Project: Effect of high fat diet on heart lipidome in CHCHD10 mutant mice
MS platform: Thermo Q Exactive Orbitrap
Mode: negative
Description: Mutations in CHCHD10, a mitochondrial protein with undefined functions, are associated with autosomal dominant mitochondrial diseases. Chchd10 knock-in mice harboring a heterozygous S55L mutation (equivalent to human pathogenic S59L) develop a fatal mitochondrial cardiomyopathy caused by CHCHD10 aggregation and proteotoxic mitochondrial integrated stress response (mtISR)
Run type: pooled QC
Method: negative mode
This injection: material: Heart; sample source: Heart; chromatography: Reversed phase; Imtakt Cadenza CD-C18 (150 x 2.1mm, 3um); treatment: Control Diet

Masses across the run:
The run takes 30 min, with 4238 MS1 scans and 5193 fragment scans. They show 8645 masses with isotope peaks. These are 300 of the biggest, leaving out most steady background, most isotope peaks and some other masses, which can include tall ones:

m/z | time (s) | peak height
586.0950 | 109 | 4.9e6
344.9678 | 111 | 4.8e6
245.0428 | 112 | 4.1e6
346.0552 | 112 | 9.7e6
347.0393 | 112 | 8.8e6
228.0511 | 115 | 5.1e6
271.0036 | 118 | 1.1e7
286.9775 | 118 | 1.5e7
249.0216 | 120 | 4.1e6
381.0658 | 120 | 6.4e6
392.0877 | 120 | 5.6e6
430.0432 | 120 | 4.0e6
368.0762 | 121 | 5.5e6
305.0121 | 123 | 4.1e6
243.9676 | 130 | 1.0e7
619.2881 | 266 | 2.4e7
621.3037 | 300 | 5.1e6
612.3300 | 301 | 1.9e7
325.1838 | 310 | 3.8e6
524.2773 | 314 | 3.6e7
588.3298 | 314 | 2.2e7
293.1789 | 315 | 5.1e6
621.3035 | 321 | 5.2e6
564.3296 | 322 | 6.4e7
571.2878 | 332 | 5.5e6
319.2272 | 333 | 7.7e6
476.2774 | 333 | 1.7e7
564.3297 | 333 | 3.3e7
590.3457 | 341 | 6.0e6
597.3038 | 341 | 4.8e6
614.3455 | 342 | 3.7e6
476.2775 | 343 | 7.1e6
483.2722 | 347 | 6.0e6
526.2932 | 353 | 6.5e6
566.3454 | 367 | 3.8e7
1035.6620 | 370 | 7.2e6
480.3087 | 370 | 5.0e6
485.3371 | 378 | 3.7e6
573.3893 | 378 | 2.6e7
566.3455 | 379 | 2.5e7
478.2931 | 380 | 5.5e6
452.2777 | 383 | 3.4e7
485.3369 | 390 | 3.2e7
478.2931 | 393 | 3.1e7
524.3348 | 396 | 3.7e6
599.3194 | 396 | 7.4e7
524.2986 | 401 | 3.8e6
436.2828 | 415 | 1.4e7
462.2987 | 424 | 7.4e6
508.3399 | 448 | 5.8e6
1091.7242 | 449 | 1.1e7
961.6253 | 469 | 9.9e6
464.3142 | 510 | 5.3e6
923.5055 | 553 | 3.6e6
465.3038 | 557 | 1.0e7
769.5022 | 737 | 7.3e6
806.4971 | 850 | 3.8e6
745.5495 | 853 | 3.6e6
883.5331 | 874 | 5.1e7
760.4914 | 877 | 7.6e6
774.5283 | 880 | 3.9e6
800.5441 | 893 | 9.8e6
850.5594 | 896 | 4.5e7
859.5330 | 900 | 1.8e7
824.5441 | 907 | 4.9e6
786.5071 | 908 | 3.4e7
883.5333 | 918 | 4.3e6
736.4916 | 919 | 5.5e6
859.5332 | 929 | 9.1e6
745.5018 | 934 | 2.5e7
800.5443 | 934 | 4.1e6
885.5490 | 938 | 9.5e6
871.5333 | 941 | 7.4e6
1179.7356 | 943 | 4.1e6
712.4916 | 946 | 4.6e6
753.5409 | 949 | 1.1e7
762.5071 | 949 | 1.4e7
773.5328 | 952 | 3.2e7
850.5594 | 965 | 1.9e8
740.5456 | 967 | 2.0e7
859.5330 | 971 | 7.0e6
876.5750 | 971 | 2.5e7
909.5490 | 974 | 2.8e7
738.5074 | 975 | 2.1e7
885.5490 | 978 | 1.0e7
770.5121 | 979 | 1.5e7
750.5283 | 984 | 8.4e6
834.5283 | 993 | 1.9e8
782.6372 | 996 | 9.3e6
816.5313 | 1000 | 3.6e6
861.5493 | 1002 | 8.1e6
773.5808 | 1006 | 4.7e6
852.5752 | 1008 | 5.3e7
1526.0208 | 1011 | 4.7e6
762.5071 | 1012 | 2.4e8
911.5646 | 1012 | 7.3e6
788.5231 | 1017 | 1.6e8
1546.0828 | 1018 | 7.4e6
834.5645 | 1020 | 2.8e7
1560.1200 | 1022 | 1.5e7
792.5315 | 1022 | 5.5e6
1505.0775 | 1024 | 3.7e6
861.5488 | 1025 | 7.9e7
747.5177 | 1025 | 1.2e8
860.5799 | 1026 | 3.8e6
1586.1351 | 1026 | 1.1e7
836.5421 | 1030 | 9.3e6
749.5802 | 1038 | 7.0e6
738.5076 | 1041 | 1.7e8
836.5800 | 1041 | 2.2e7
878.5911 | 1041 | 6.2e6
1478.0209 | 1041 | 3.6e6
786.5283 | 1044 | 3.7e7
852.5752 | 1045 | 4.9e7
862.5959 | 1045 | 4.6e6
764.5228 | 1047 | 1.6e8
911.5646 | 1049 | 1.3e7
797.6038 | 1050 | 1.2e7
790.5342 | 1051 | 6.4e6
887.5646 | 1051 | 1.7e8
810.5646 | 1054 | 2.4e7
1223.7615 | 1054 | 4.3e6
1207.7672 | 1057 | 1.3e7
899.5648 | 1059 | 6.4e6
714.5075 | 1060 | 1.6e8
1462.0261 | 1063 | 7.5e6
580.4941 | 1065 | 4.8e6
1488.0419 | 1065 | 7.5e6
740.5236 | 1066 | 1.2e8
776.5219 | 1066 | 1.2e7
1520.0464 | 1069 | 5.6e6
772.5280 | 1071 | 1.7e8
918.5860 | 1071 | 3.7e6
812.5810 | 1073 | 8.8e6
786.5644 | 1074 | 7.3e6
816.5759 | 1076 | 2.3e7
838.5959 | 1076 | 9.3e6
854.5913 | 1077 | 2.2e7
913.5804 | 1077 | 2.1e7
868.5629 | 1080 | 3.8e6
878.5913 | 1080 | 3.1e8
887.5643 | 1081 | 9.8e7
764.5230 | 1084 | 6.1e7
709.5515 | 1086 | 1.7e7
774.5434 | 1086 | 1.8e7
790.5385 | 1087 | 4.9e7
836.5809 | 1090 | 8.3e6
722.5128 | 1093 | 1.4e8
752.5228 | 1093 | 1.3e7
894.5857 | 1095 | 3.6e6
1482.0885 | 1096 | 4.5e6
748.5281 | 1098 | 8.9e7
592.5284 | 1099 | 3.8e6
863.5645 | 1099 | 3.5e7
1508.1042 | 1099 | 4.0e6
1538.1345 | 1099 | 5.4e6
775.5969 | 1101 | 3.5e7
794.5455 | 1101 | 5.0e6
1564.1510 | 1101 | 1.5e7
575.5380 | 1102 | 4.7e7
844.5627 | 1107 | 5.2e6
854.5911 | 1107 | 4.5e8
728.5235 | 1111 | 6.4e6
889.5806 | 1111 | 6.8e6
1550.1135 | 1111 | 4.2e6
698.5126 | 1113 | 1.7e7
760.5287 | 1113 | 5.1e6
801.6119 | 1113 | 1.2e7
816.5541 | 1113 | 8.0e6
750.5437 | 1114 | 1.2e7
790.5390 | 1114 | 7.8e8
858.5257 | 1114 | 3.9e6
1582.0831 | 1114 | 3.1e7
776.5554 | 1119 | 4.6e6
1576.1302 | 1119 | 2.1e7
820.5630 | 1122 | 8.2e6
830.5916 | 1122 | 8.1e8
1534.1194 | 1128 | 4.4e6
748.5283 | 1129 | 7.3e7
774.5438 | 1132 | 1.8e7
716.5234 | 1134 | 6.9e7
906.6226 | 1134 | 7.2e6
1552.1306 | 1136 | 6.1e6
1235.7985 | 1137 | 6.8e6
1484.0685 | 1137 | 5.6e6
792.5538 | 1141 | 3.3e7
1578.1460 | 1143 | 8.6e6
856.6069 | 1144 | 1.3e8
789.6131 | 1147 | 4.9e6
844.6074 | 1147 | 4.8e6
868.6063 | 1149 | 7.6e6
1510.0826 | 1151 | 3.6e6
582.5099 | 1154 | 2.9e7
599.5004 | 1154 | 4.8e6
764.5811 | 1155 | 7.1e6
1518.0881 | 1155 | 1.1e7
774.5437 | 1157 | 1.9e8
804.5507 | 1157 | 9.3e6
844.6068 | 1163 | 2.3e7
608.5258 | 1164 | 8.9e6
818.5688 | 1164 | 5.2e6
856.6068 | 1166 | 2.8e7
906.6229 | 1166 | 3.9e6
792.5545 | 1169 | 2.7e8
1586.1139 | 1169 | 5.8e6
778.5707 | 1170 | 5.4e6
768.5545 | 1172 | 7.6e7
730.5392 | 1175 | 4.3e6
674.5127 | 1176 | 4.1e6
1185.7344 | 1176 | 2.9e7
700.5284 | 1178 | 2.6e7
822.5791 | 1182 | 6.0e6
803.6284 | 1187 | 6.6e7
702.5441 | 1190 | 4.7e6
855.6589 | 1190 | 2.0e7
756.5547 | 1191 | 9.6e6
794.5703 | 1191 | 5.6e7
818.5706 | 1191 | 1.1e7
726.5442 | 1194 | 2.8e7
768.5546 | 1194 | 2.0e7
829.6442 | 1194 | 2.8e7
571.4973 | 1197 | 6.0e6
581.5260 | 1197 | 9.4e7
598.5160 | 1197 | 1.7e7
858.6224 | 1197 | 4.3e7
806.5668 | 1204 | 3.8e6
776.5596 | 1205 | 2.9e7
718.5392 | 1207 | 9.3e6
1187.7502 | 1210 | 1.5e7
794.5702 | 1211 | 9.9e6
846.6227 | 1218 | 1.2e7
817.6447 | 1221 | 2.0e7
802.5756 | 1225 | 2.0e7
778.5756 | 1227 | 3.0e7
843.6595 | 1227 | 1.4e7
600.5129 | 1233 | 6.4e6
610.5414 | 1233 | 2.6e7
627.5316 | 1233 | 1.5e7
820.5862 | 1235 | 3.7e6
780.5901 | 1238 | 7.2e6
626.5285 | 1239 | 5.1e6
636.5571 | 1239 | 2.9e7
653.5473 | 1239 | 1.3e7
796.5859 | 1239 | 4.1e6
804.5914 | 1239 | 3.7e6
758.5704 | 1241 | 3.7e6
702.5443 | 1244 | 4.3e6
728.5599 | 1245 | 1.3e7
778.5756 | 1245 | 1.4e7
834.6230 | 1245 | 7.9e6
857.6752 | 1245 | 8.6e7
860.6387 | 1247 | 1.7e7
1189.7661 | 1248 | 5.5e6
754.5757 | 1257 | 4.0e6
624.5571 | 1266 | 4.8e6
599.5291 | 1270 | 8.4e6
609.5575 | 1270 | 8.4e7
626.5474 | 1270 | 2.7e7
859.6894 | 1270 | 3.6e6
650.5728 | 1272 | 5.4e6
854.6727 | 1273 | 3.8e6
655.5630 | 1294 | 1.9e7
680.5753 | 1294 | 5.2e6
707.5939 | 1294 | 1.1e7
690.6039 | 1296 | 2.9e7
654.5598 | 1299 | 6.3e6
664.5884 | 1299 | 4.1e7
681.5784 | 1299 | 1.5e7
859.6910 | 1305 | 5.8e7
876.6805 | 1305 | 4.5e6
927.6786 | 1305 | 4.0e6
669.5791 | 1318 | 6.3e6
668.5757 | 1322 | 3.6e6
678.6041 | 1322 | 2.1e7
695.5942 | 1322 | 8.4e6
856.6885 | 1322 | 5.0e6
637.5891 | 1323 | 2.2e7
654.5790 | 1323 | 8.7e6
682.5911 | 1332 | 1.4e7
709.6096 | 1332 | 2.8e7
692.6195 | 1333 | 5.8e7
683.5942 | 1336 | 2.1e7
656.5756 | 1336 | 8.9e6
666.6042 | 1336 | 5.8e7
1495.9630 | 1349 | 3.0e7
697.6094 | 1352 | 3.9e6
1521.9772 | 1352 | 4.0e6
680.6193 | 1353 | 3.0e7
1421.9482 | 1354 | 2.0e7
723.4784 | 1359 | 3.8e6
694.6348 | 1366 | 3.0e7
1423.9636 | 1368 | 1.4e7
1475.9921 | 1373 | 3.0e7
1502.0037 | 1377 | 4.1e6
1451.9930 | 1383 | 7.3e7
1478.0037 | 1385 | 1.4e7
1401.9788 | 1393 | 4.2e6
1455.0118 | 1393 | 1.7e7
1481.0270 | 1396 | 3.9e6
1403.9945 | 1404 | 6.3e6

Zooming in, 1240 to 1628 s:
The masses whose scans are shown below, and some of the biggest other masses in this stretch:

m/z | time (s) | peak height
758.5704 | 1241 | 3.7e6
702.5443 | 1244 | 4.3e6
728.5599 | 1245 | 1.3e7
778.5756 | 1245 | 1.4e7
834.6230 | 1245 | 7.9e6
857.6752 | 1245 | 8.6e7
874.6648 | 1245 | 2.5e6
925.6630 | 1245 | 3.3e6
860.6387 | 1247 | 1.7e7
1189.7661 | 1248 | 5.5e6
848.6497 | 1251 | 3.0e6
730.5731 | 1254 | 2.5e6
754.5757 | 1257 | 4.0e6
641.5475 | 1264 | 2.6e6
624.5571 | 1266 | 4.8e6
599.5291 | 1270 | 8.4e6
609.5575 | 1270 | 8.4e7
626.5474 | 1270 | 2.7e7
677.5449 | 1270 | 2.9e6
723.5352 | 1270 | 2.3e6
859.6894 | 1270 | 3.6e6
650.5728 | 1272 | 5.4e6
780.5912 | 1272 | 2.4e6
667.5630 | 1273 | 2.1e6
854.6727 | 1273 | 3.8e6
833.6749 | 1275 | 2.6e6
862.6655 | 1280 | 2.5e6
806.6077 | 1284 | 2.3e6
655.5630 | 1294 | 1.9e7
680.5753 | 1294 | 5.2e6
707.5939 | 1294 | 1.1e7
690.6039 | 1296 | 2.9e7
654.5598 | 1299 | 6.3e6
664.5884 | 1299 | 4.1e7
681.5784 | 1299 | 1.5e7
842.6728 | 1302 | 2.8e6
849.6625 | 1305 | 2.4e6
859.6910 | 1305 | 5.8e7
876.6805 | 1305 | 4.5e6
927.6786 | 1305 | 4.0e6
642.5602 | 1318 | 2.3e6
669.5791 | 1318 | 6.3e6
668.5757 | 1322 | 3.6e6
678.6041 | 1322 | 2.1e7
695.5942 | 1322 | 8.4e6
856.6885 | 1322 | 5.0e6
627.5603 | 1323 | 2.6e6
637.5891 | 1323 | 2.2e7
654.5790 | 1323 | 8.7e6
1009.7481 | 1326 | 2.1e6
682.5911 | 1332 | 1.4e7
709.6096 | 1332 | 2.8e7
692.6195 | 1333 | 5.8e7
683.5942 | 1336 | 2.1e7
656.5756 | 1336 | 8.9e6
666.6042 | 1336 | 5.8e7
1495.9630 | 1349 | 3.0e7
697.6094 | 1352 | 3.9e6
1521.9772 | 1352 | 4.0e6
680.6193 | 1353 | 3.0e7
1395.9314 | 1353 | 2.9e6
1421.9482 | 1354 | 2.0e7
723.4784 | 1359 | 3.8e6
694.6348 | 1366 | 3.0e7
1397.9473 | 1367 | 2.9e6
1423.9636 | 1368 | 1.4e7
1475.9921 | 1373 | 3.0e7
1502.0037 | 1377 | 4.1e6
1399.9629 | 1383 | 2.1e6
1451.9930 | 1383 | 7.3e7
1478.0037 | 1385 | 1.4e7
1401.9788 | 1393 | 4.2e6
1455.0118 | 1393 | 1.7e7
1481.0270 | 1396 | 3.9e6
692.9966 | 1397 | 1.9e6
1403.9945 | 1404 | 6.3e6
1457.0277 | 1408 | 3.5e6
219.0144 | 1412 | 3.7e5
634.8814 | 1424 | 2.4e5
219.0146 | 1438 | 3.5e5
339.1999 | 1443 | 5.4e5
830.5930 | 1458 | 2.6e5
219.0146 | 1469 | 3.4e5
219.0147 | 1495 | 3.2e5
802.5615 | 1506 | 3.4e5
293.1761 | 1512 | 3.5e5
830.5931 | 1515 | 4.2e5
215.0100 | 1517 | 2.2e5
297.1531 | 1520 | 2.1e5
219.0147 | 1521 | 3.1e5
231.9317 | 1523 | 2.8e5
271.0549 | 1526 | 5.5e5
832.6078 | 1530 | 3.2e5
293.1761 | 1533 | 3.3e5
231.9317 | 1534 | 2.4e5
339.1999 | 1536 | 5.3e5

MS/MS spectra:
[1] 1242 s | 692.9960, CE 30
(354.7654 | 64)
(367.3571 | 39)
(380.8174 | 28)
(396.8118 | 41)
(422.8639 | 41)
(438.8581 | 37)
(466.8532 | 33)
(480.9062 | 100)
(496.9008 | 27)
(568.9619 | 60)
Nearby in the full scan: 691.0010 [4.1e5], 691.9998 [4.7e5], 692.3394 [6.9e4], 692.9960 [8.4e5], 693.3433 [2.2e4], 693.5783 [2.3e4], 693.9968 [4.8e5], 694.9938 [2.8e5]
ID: Reads as inorganic or metal-containing ion.

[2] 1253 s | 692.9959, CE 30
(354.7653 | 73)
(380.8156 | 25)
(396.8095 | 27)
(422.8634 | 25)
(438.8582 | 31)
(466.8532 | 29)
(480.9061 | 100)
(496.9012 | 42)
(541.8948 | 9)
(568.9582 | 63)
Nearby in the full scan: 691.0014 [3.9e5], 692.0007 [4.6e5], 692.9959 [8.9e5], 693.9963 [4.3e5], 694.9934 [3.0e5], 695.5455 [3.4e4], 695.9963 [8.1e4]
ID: Reads as inorganic or metal-containing ion.

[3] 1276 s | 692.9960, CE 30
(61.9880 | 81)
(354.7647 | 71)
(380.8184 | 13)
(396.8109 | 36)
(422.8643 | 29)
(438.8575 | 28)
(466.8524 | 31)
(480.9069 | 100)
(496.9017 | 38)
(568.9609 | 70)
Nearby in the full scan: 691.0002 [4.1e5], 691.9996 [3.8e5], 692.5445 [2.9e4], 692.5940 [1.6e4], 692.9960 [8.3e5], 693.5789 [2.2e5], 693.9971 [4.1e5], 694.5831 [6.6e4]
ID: Reads as inorganic or metal-containing ion.

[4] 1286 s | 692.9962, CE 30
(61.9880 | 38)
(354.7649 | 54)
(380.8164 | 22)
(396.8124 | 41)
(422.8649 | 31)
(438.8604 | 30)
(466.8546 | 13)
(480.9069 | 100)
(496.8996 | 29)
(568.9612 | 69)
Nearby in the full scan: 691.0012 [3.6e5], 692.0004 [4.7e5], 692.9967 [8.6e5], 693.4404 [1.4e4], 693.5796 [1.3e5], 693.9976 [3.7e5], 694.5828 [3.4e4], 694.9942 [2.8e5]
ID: Reads as inorganic or metal-containing ion.

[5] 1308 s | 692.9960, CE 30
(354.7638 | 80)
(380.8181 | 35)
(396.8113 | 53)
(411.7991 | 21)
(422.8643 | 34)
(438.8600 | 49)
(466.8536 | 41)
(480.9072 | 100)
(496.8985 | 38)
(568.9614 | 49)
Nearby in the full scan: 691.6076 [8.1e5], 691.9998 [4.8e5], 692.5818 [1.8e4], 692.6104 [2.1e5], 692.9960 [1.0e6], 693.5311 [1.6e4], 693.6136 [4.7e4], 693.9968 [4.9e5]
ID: Reads as inorganic or metal-containing ion.

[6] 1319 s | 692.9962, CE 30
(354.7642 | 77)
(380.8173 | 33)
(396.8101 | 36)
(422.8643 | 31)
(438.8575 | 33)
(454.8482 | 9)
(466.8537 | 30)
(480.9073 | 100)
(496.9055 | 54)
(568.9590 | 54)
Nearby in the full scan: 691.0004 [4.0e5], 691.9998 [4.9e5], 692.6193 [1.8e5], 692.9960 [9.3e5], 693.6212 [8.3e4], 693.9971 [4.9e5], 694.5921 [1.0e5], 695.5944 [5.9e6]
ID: Reads as inorganic or metal-containing ion.

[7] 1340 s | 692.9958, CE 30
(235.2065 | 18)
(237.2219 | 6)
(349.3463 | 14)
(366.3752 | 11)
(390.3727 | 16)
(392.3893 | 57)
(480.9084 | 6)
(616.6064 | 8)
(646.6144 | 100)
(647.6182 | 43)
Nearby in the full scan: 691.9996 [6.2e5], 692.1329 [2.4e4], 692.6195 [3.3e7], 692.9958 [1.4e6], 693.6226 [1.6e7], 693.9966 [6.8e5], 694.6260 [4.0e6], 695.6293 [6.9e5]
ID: Reads as inorganic or metal-containing ion. A better scan would help confirm this. The spectrum may be mixed.

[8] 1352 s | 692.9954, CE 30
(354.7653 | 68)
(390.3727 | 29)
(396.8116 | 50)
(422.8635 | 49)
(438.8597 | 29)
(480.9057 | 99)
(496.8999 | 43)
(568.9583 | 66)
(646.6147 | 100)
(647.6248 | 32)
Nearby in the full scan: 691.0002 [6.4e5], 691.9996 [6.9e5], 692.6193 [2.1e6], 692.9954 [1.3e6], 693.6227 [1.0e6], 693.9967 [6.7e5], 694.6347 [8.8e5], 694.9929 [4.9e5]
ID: Reads as inorganic or metal-containing ion. The spectrum may be mixed.

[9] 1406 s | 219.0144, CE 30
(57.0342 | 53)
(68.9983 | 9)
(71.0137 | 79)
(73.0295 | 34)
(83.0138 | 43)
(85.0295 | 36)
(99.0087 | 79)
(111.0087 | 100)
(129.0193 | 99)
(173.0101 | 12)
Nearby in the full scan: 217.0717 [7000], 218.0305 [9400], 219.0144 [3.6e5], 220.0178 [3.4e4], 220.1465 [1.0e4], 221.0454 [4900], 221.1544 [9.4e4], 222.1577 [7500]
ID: Ion formula C7H7O8-; adduct and structure open.
Peak formulas, by exact mass:
129.0193 C5H5O4- (loss of C2H2O4)
111.0087 C5H3O3-
99.0087 C4H3O3-
85.0295 C4H5O2-
83.0138 C4H3O2-
73.0295 C3H5O2-
71.0137 C3H3O2-
68.9983 C3HO2-
57.0342 C3H5O-

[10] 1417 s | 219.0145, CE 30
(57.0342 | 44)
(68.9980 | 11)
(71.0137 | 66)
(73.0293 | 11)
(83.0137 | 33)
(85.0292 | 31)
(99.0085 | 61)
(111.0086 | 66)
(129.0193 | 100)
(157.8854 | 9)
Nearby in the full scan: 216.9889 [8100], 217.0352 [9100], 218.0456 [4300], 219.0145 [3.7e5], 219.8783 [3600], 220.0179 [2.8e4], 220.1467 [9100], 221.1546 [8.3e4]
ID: Ion formula C7H7O8-; adduct and structure open.
Peak formulas, by exact mass:
129.0193 C5H5O4- (loss of C2H2O4)
111.0086 C5H3O3-
99.0085 C4H3O3-
85.0292 C4H5O2-
83.0137 C4H3O2-
73.0293 C3H5O2-
71.0137 C3H3O2-
68.9980 C3HO2-
57.0342 C3H5O-

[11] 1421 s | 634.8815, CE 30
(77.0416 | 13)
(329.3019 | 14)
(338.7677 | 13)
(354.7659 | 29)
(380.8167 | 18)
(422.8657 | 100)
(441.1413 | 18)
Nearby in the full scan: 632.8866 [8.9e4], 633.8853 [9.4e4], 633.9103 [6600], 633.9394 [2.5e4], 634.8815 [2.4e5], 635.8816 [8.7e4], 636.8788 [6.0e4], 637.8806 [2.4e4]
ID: Reads as inorganic or metal-containing ion.

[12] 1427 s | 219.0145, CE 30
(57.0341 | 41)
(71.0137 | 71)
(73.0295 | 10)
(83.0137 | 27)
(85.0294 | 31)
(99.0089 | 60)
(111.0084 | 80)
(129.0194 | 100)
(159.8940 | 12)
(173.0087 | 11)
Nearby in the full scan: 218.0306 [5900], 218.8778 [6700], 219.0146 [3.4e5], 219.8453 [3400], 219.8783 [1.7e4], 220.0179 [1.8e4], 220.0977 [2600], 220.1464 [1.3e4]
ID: Ion formula C7H7O8-; adduct and structure open.
Peak formulas, by exact mass:
173.0087 C6H5O6- (loss of CH2O2)
129.0194 C5H5O4- (loss of C2H2O4)
111.0084 C5H3O3-
99.0089 C4H3O3-
85.0294 C4H5O2-
83.0137 C4H3O2-
73.0295 C3H5O2-
71.0137 C3H3O2-
57.0341 C3H5O-

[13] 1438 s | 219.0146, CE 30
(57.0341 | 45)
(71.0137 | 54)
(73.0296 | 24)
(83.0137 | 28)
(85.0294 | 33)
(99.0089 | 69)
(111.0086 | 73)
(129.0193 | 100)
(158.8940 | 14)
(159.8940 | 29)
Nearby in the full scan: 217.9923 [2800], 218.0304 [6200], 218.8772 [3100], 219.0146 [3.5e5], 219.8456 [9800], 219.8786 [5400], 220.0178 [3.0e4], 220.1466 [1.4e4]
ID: Ion formula C7H7O8-; adduct and structure open.
Peak formulas, by exact mass:
129.0193 C5H5O4- (loss of C2H2O4)
111.0086 C5H3O3-
99.0089 C4H3O3-
85.0294 C4H5O2-
83.0137 C4H3O2-
73.0296 C3H5O2-
71.0137 C3H3O2-
57.0341 C3H5O-

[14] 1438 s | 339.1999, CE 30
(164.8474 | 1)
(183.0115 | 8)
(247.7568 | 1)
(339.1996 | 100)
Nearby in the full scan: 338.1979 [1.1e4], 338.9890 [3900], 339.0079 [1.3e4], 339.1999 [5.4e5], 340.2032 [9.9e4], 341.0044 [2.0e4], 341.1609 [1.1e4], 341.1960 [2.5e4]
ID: Best ion formula, uncertain: C19H31O3S-. A better scan would help confirm this.
Peak formulas, by exact mass:
339.1996 C19H31O3S- precursor
183.0115 C8H7O3S-

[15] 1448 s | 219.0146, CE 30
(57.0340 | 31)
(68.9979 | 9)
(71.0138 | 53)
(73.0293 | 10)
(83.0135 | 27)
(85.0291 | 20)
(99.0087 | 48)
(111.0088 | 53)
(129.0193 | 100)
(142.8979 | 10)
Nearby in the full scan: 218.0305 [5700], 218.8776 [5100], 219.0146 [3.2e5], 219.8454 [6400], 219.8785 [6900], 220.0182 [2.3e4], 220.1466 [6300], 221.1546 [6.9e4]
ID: Ion formula C7H7O8-; adduct and structure open.
Peak formulas, by exact mass:
129.0193 C5H5O4- (loss of C2H2O4)
111.0088 C5H3O3-
99.0087 C4H3O3-
85.0291 C4H5O2-
83.0135 C4H3O2-
73.0293 C3H5O2-
71.0138 C3H3O2-
68.9979 C3HO2-
57.0340 C3H5O-

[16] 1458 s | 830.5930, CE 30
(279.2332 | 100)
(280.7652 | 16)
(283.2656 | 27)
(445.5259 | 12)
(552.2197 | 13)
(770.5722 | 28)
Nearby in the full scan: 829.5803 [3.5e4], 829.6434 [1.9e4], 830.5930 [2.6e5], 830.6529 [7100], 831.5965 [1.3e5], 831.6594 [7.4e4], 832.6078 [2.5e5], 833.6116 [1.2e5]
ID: Level 3: PC 18:0_18:2 | C44H84NO8P | [M+HCOO]-. Double-bond positions are not determined.
Peak formulas, by exact mass:
770.5722 C43H81NO8P- (loss of C2H4O2)
279.2332 C18H31O2-

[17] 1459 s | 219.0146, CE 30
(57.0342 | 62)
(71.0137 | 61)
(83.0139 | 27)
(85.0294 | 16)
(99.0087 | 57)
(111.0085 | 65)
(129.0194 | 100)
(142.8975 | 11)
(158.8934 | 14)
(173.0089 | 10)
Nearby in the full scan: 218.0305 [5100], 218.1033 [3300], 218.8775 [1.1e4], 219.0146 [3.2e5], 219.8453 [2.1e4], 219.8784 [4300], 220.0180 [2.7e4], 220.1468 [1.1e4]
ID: Ion formula C7H7O8-; adduct and structure open.
Peak formulas, by exact mass:
173.0089 C6H5O6- (loss of CH2O2)
129.0194 C5H5O4- (loss of C2H2O4)
111.0085 C5H3O3-
99.0087 C4H3O3-
85.0294 C4H5O2-
83.0139 C4H3O2-
71.0137 C3H3O2-
57.0342 C3H5O-

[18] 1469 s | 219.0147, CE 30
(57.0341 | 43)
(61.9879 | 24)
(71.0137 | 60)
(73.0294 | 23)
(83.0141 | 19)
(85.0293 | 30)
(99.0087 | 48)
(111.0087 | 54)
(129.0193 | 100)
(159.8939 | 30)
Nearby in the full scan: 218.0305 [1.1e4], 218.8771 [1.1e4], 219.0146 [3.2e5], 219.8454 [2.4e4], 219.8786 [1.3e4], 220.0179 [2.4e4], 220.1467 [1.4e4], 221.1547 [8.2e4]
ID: Ion formula C7H7O8-; adduct and structure open.
Peak formulas, by exact mass:
129.0193 C5H5O4- (loss of C2H2O4)
111.0087 C5H3O3-
99.0087 C4H3O3-
85.0293 C4H5O2-
83.0141 C4H3O2-
73.0294 C3H5O2-
71.0137 C3H3O2-
57.0341 C3H5O-

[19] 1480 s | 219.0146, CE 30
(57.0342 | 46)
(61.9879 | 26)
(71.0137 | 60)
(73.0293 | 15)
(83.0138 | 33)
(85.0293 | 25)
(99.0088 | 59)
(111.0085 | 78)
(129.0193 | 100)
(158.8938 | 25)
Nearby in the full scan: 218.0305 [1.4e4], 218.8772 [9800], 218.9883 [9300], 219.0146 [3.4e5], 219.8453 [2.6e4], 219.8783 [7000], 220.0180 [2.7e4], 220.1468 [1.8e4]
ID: Ion formula C7H7O8-; adduct and structure open.
Peak formulas, by exact mass:
129.0193 C5H5O4- (loss of C2H2O4)
111.0085 C5H3O3-
99.0088 C4H3O3-
85.0293 C4H5O2-
83.0138 C4H3O2-
73.0293 C3H5O2-
71.0137 C3H3O2-
57.0342 C3H5O-

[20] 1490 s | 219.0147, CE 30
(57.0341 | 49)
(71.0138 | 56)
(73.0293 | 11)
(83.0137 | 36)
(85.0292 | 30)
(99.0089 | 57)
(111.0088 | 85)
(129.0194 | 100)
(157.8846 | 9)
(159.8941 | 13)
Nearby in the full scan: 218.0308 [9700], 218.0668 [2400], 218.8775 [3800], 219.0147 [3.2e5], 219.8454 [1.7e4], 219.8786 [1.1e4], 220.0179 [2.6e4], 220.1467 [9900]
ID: Ion formula C7H7O8-; adduct and structure open.
Peak formulas, by exact mass:
129.0194 C5H5O4- (loss of C2H2O4)
111.0088 C5H3O3-
99.0089 C4H3O3-
85.0292 C4H5O2-
83.0137 C4H3O2-
73.0293 C3H5O2-
71.0138 C3H3O2-
57.0341 C3H5O-

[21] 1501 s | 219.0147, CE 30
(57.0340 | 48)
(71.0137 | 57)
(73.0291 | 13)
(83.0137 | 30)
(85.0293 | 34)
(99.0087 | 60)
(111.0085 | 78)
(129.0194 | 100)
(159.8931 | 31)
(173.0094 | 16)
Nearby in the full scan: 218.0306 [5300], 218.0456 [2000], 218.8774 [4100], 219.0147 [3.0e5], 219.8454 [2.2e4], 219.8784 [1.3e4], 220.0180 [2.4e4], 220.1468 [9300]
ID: Ion formula C7H7O8-; adduct and structure open.
Peak formulas, by exact mass:
173.0094 C6H5O6- (loss of CH2O2)
129.0194 C5H5O4- (loss of C2H2O4)
111.0085 C5H3O3-
99.0087 C4H3O3-
85.0293 C4H5O2-
83.0137 C4H3O2-
73.0291 C3H5O2-
71.0137 C3H3O2-
57.0340 C3H5O-

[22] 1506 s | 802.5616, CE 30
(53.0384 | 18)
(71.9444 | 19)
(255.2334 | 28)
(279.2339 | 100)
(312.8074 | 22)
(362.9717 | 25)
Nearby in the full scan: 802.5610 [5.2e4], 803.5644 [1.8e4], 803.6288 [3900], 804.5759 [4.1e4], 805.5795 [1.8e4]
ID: Tentatively the lipid PC 34:2 (C42H80NO8P, [M+HCOO]-).
Peak formulas, by exact mass:
255.2334 C16H31O2-

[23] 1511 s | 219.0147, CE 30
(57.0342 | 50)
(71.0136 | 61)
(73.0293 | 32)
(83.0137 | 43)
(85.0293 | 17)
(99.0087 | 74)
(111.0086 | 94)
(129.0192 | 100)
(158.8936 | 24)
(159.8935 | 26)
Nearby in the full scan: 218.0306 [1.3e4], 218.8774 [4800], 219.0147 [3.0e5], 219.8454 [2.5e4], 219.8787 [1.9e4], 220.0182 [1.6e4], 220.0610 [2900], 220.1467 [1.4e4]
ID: Ion formula C7H7O8-; adduct and structure open.
Peak formulas, by exact mass:
129.0192 C5H5O4- (loss of C2H2O4)
111.0086 C5H3O3-
99.0087 C4H3O3-
85.0293 C4H5O2-
83.0137 C4H3O2-
73.0293 C3H5O2-
71.0136 C3H3O2-
57.0342 C3H5O-

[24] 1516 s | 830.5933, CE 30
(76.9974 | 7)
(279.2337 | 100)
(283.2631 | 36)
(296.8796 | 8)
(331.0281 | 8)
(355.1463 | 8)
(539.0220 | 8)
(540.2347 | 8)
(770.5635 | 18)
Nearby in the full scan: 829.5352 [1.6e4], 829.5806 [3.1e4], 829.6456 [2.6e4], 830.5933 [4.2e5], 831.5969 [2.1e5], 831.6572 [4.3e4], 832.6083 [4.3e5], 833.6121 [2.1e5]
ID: C45H85NO10P-; most likely C44H84NO8P as [M+HCOO]-. No structure assigned. Likely class: Glycerophospholipids.
Peak formulas, by exact mass:
355.1463 C21H24O3P-
283.2631 C18H35O2-
279.2337 C18H31O2-

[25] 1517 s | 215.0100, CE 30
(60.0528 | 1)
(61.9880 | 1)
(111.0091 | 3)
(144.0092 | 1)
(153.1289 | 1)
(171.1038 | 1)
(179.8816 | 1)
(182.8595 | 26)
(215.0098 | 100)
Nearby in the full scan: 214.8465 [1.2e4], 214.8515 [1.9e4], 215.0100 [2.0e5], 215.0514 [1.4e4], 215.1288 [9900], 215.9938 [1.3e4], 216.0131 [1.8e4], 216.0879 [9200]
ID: Reads as inorganic or metal-containing ion.

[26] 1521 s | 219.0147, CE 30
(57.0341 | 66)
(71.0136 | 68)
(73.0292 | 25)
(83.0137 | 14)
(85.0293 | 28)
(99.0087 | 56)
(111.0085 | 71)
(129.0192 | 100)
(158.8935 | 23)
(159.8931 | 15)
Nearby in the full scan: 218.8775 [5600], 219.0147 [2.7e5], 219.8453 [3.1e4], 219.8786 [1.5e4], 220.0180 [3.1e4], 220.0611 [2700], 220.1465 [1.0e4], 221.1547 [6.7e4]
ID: Ion formula C7H7O8-; adduct and structure open.
Peak formulas, by exact mass:
129.0192 C5H5O4- (loss of C2H2O4)
111.0085 C5H3O3-
99.0087 C4H3O3-
85.0293 C4H5O2-
83.0137 C4H3O2-
73.0292 C3H5O2-
71.0136 C3H3O2-
57.0341 C3H5O-

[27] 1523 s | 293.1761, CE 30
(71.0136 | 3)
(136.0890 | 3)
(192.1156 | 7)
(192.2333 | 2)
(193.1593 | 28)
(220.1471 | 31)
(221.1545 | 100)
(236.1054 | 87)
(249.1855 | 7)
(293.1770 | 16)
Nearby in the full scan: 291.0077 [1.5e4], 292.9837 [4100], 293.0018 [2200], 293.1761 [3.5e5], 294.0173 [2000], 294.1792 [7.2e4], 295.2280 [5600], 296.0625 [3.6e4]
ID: [M-H]- of C17H26O4; probably CC(C)(C)C1=CC(O)(CCC(=O)O)C=C(C(C)(C)C)C1=O or a near isomer. Likely class: Prenol lipids.
Peak formulas, by exact mass:
293.1770 C17H25O4- precursor
249.1855 C16H25O2- (loss of CO2)
236.1054 C13H16O4-•
221.1545 C14H21O2- (loss of C3H4O2)
220.1471 C14H20O2-•
193.1593 C13H21O-
Chance of each structure for C17H26O4 [M-H]-:
0.46 CC(C)(C)C1=CC(O)(CCC(=O)O)C=C(C(C)(C)C)C1=O
0.54 something else

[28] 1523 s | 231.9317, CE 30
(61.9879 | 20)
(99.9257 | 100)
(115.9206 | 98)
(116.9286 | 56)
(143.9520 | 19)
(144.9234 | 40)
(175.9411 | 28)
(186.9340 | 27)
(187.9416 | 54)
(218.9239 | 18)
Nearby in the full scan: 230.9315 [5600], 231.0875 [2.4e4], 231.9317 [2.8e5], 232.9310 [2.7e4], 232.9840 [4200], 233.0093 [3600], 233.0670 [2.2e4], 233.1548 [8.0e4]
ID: Reads as inorganic or metal-containing ion.

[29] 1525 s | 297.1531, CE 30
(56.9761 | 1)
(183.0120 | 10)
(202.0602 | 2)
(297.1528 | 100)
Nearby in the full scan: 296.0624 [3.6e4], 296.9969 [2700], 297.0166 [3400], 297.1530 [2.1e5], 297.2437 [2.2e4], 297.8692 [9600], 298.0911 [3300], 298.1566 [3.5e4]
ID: Best ion formula, uncertain: C16H25O3S-.
Peak formulas, by exact mass:
297.1528 C16H25O3S- precursor
183.0120 C8H7O3S-
Chance of each structure for C16H26O3S [M-H]-:
0.20 4-decan-3-ylbenzenesulfonic acid, CCCCCCCC(CC)c1ccc(S(=O)(=O)O)cc1
0.80 something else

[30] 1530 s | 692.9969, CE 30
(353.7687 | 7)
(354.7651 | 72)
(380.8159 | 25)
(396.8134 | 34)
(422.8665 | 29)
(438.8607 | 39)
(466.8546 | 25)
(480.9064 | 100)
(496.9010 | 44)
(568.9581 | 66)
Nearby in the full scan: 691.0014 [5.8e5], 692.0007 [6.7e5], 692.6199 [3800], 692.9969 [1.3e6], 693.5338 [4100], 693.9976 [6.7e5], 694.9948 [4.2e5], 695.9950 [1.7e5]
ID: Reads as inorganic or metal-containing ion.

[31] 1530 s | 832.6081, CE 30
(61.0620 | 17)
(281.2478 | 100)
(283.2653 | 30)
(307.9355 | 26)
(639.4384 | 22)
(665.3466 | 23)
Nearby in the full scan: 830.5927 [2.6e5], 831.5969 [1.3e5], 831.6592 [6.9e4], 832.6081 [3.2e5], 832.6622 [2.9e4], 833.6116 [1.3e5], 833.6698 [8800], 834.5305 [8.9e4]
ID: C45H87NO10P-; most likely C44H86NO8P as [M+HCOO]-. No structure assigned.

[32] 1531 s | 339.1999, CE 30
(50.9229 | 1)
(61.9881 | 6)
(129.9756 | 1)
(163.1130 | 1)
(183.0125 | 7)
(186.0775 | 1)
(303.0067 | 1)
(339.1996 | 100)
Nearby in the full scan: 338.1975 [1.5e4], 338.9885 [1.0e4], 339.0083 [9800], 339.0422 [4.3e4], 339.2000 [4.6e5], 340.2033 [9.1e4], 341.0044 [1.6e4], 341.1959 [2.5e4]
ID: Best ion formula, uncertain: C19H31O3S-.

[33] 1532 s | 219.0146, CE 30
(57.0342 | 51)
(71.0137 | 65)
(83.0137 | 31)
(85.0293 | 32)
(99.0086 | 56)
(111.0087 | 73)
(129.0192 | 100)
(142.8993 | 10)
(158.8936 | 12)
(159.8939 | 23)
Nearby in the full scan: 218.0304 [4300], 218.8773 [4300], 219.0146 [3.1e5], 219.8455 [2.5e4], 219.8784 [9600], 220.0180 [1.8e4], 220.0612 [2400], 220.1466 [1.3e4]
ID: Ion formula C7H7O8-; adduct and structure open.
Peak formulas, by exact mass:
129.0192 C5H5O4- (loss of C2H2O4)
111.0087 C5H3O3-
99.0086 C4H3O3-
85.0293 C4H5O2-
83.0137 C4H3O2-
71.0137 C3H3O2-
57.0342 C3H5O-

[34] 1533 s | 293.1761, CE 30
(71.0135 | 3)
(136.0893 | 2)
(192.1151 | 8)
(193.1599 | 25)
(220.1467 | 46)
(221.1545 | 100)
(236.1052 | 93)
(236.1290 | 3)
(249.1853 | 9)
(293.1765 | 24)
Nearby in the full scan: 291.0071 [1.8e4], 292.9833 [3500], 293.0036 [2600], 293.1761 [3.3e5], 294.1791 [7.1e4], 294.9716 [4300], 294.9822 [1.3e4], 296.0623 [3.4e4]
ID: [M-H]- of C17H26O4; probably CC(C)(C)C1=CC(O)(CCC(=O)O)C=C(C(C)(C)C)C1=O or a near isomer. Likely class: Prenol lipids.
Peak formulas, by exact mass:
293.1765 C17H25O4- precursor
249.1853 C16H25O2- (loss of CO2)
236.1052 C13H16O4-•
221.1545 C14H21O2- (loss of C3H4O2)
220.1467 C14H20O2-•
193.1599 C13H21O-
Chance of each structure for C17H26O4 [M-H]-:
0.46 CC(C)(C)C1=CC(O)(CCC(=O)O)C=C(C(C)(C)C)C1=O
0.54 something else

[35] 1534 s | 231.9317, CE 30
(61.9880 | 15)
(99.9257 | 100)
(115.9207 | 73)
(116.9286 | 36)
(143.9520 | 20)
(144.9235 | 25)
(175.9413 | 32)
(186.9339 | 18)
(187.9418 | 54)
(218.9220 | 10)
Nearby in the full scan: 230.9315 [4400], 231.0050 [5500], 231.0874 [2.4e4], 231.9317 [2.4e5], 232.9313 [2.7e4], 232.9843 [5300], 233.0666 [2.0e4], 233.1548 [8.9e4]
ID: Reads as inorganic or metal-containing ion.

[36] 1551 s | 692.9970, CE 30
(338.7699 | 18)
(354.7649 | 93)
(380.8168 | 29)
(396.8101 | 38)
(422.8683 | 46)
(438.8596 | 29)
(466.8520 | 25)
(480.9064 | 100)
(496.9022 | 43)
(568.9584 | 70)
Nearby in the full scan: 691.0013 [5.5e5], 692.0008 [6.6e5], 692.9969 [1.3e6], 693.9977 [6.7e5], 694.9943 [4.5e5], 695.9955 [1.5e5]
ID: Reads as inorganic or metal-containing ion.

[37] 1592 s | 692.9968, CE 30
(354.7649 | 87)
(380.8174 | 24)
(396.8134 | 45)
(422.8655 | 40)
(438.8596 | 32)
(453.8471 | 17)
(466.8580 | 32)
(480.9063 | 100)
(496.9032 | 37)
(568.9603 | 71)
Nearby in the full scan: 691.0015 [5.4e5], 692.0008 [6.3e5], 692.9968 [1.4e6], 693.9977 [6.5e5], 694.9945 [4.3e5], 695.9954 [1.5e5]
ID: Reads as inorganic or metal-containing ion.

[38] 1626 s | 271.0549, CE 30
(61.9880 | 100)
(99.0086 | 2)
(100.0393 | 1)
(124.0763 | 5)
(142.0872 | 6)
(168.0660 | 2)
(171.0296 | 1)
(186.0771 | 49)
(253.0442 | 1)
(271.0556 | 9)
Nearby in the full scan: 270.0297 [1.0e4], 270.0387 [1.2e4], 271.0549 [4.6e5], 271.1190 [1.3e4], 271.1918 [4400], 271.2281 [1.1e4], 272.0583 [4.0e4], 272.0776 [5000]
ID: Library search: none. Formula: undetermined.

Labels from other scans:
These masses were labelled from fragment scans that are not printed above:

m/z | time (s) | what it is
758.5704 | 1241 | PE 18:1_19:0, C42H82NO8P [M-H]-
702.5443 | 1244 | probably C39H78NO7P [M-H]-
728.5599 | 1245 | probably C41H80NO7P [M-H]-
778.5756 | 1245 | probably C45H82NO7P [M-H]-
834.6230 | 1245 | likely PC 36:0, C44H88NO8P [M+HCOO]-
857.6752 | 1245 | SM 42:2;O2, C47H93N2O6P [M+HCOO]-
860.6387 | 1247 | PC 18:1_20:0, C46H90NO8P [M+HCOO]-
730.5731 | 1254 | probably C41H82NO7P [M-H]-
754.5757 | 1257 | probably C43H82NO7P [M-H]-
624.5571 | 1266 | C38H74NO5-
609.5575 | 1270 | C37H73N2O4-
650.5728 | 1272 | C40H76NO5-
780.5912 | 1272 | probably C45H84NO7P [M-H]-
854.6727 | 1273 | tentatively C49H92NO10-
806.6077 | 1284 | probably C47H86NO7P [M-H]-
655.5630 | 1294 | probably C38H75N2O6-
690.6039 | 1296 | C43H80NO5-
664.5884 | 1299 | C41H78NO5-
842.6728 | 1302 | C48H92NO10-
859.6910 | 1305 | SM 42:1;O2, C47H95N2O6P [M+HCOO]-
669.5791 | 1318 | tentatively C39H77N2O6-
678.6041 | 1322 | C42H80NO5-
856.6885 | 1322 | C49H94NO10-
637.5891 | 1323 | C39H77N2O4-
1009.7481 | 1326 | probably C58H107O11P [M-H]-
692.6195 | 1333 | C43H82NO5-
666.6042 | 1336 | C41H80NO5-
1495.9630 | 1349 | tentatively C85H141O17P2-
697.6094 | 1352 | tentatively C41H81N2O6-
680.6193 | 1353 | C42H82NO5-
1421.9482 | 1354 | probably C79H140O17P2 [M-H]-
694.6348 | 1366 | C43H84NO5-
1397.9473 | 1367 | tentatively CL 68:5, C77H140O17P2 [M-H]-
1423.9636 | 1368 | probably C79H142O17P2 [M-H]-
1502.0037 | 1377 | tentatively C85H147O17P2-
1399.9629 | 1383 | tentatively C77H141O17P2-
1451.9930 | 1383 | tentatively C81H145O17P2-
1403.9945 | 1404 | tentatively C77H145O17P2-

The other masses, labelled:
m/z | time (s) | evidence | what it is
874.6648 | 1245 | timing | probably [M+NO3]- of the molecule that gives 857.6752 (SM 42:2;O2)
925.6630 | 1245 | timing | probably [M+HCOO+HCOONa]- of the molecule that gives 857.6752 (SM 42:2;O2)
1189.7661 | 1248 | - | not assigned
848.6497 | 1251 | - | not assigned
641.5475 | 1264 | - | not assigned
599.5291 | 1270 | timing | probably [M+Cl]- of the molecule that gives 609.5575 (C36H72N2O2)
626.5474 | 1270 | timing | probably [M+NO3]- of the molecule that gives 609.5575 (C36H72N2O2)
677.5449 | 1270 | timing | probably [M+HCOO+HCOONa]- of the molecule that gives 609.5575 (C36H72N2O2)
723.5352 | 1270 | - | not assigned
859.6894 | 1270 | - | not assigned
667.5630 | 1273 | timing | probably [M+NO3]- of the molecule that gives 650.5728 (C39H75NO3)
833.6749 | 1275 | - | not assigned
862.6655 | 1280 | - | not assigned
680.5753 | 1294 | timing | probably [M+Cl]- of the molecule that gives 690.6039 (C42H79NO3)
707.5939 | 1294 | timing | probably [M+NO3]- of the molecule that gives 690.6039 (C42H79NO3)
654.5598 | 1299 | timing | probably [M+Cl]- of the molecule that gives 664.5884 (C40H77NO3)
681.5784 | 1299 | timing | probably [M+NO3]- of the molecule that gives 664.5884 (C40H77NO3)
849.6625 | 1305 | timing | probably [M+Cl]- of the molecule that gives 859.6910 (SM 42:1;O2)
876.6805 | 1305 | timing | probably [M+NO3]- of the molecule that gives 859.6910 (SM 42:1;O2)
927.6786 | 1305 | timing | probably [M+HCOO+HCOONa]- of the molecule that gives 859.6910 (SM 42:1;O2)
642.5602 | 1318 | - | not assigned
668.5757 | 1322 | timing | probably [M+Cl]- of the molecule that gives 678.6041 (C41H79NO3)
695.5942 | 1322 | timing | probably [M+NO3]- of the molecule that gives 678.6041 (C41H79NO3)
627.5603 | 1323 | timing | probably [M+Cl]- of the molecule that gives 637.5891 (C38H76N2O2)
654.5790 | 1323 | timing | probably [M+NO3]- of the molecule that gives 637.5891 (C38H76N2O2)
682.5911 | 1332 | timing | probably [M+Cl]- of the molecule that gives 692.6195 (C42H81NO3)
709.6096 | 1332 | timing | probably [M+NO3]- of the molecule that gives 692.6195 (C42H81NO3)
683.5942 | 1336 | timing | probably [M+NO3]- of the molecule that gives 666.6042 (C40H79NO3)
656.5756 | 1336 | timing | probably [M+Cl]- of the molecule that gives 666.6042 (C40H79NO3)
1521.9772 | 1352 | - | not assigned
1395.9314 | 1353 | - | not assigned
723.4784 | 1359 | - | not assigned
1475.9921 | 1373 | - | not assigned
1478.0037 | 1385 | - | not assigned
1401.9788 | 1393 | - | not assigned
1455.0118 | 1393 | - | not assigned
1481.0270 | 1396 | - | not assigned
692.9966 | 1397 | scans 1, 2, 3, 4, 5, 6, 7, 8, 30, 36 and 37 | probably an inorganic or metal-containing ion
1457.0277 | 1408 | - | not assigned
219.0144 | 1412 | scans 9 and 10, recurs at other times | C7H7O8- (perhaps background, or a peak's tail)
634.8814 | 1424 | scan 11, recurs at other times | probably an inorganic or metal-containing ion (perhaps background, or a peak's tail)
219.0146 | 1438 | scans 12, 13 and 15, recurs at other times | C7H7O8- (perhaps background, or a peak's tail)
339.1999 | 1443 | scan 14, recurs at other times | tentatively C19H31O3S- (perhaps background, or a peak's tail)
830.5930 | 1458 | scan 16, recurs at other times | PC 18:0_18:2, C44H84NO8P [M+HCOO]- (perhaps background, or a peak's tail)
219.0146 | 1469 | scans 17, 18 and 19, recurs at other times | C7H7O8- (perhaps background, or a peak's tail)
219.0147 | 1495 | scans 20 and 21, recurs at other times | C7H7O8- (perhaps background, or a peak's tail)
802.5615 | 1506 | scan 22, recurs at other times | tentatively PC 34:2, C42H80NO8P [M+HCOO]- (perhaps background, or a peak's tail)
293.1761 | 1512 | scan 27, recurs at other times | likely CC(C)(C)C1=CC(O)(CCC(=O)O)C=C(C(C)(C)C)C1=O or an isomer, C17H26O4 [M-H]-, usually a lab contaminant (perhaps background, or a peak's tail)
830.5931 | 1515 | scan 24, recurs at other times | probably C44H84NO8P [M+HCOO]- (perhaps background, or a peak's tail)
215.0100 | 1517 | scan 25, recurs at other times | probably an inorganic or metal-containing ion (perhaps background, or a peak's tail)
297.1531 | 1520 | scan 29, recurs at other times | tentatively C16H25O3S- (perhaps background, or a peak's tail)
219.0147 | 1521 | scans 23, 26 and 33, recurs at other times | C7H7O8- (perhaps background, or a peak's tail)
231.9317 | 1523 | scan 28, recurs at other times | probably an inorganic or metal-containing ion (perhaps background, or a peak's tail)
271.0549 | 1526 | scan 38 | not assigned
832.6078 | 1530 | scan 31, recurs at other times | probably C44H86NO8P [M+HCOO]- (perhaps background, or a peak's tail)
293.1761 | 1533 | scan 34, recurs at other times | likely CC(C)(C)C1=CC(O)(CCC(=O)O)C=C(C(C)(C)C)C1=O or an isomer, C17H26O4 [M-H]-, usually a lab contaminant (perhaps background, or a peak's tail)
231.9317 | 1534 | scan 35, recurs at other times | probably an inorganic or metal-containing ion (perhaps background, or a peak's tail)
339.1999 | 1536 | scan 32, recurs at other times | tentatively C19H31O3S- (perhaps background, or a peak's tail)

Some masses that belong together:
- At 1245 s, 3 masses probably come from one molecule, SM 42:2;O2 (C47H93N2O6P): 857.6752 [M+HCOO]-, 874.6648 [M+NO3]- and 925.6630 [M+HCOO+HCOONa]-.
- At 1270 s, 4 masses probably come from one molecule, C36H72N2O2: 609.5575 [M+HCOO]-, 599.5291 [M+Cl]-, 626.5474 [M+NO3]- and 677.5449 [M+HCOO+HCOONa]-.
- At 1272 s, 2 masses probably come from one molecule, C39H75NO3: 650.5728 [M+HCOO]- and 667.5630 [M+NO3]-.
- At 1296 s, 3 masses probably come from one molecule, C42H79NO3: 690.6039 [M+HCOO]-, 680.5753 [M+Cl]- and 707.5939 [M+NO3]-.
- At 1299 s, 3 masses probably come from one molecule, C40H77NO3: 664.5884 [M+HCOO]-, 654.5598 [M+Cl]- and 681.5784 [M+NO3]-.
- At 1305 s, 4 masses probably come from one molecule, SM 42:1;O2 (C47H95N2O6P): 859.6910 [M+HCOO]-, 849.6625 [M+Cl]-, 876.6805 [M+NO3]- and 927.6786 [M+HCOO+HCOONa]-.
- At 1322 s, 3 masses probably come from one molecule, C41H79NO3: 678.6041 [M+HCOO]-, 668.5757 [M+Cl]- and 695.5942 [M+NO3]-.
- At 1323 s, 3 masses probably come from one molecule, C38H76N2O2: 637.5891 [M+HCOO]-, 627.5603 [M+Cl]- and 654.5790 [M+NO3]-.
- At 1333 s, 3 masses probably come from one molecule, C42H81NO3: 692.6195 [M+HCOO]-, 682.5911 [M+Cl]- and 709.6096 [M+NO3]-.
- At 1336 s, 3 masses probably come from one molecule, C40H79NO3: 666.6042 [M+HCOO]-, 656.5756 [M+Cl]- and 683.5942 [M+NO3]-.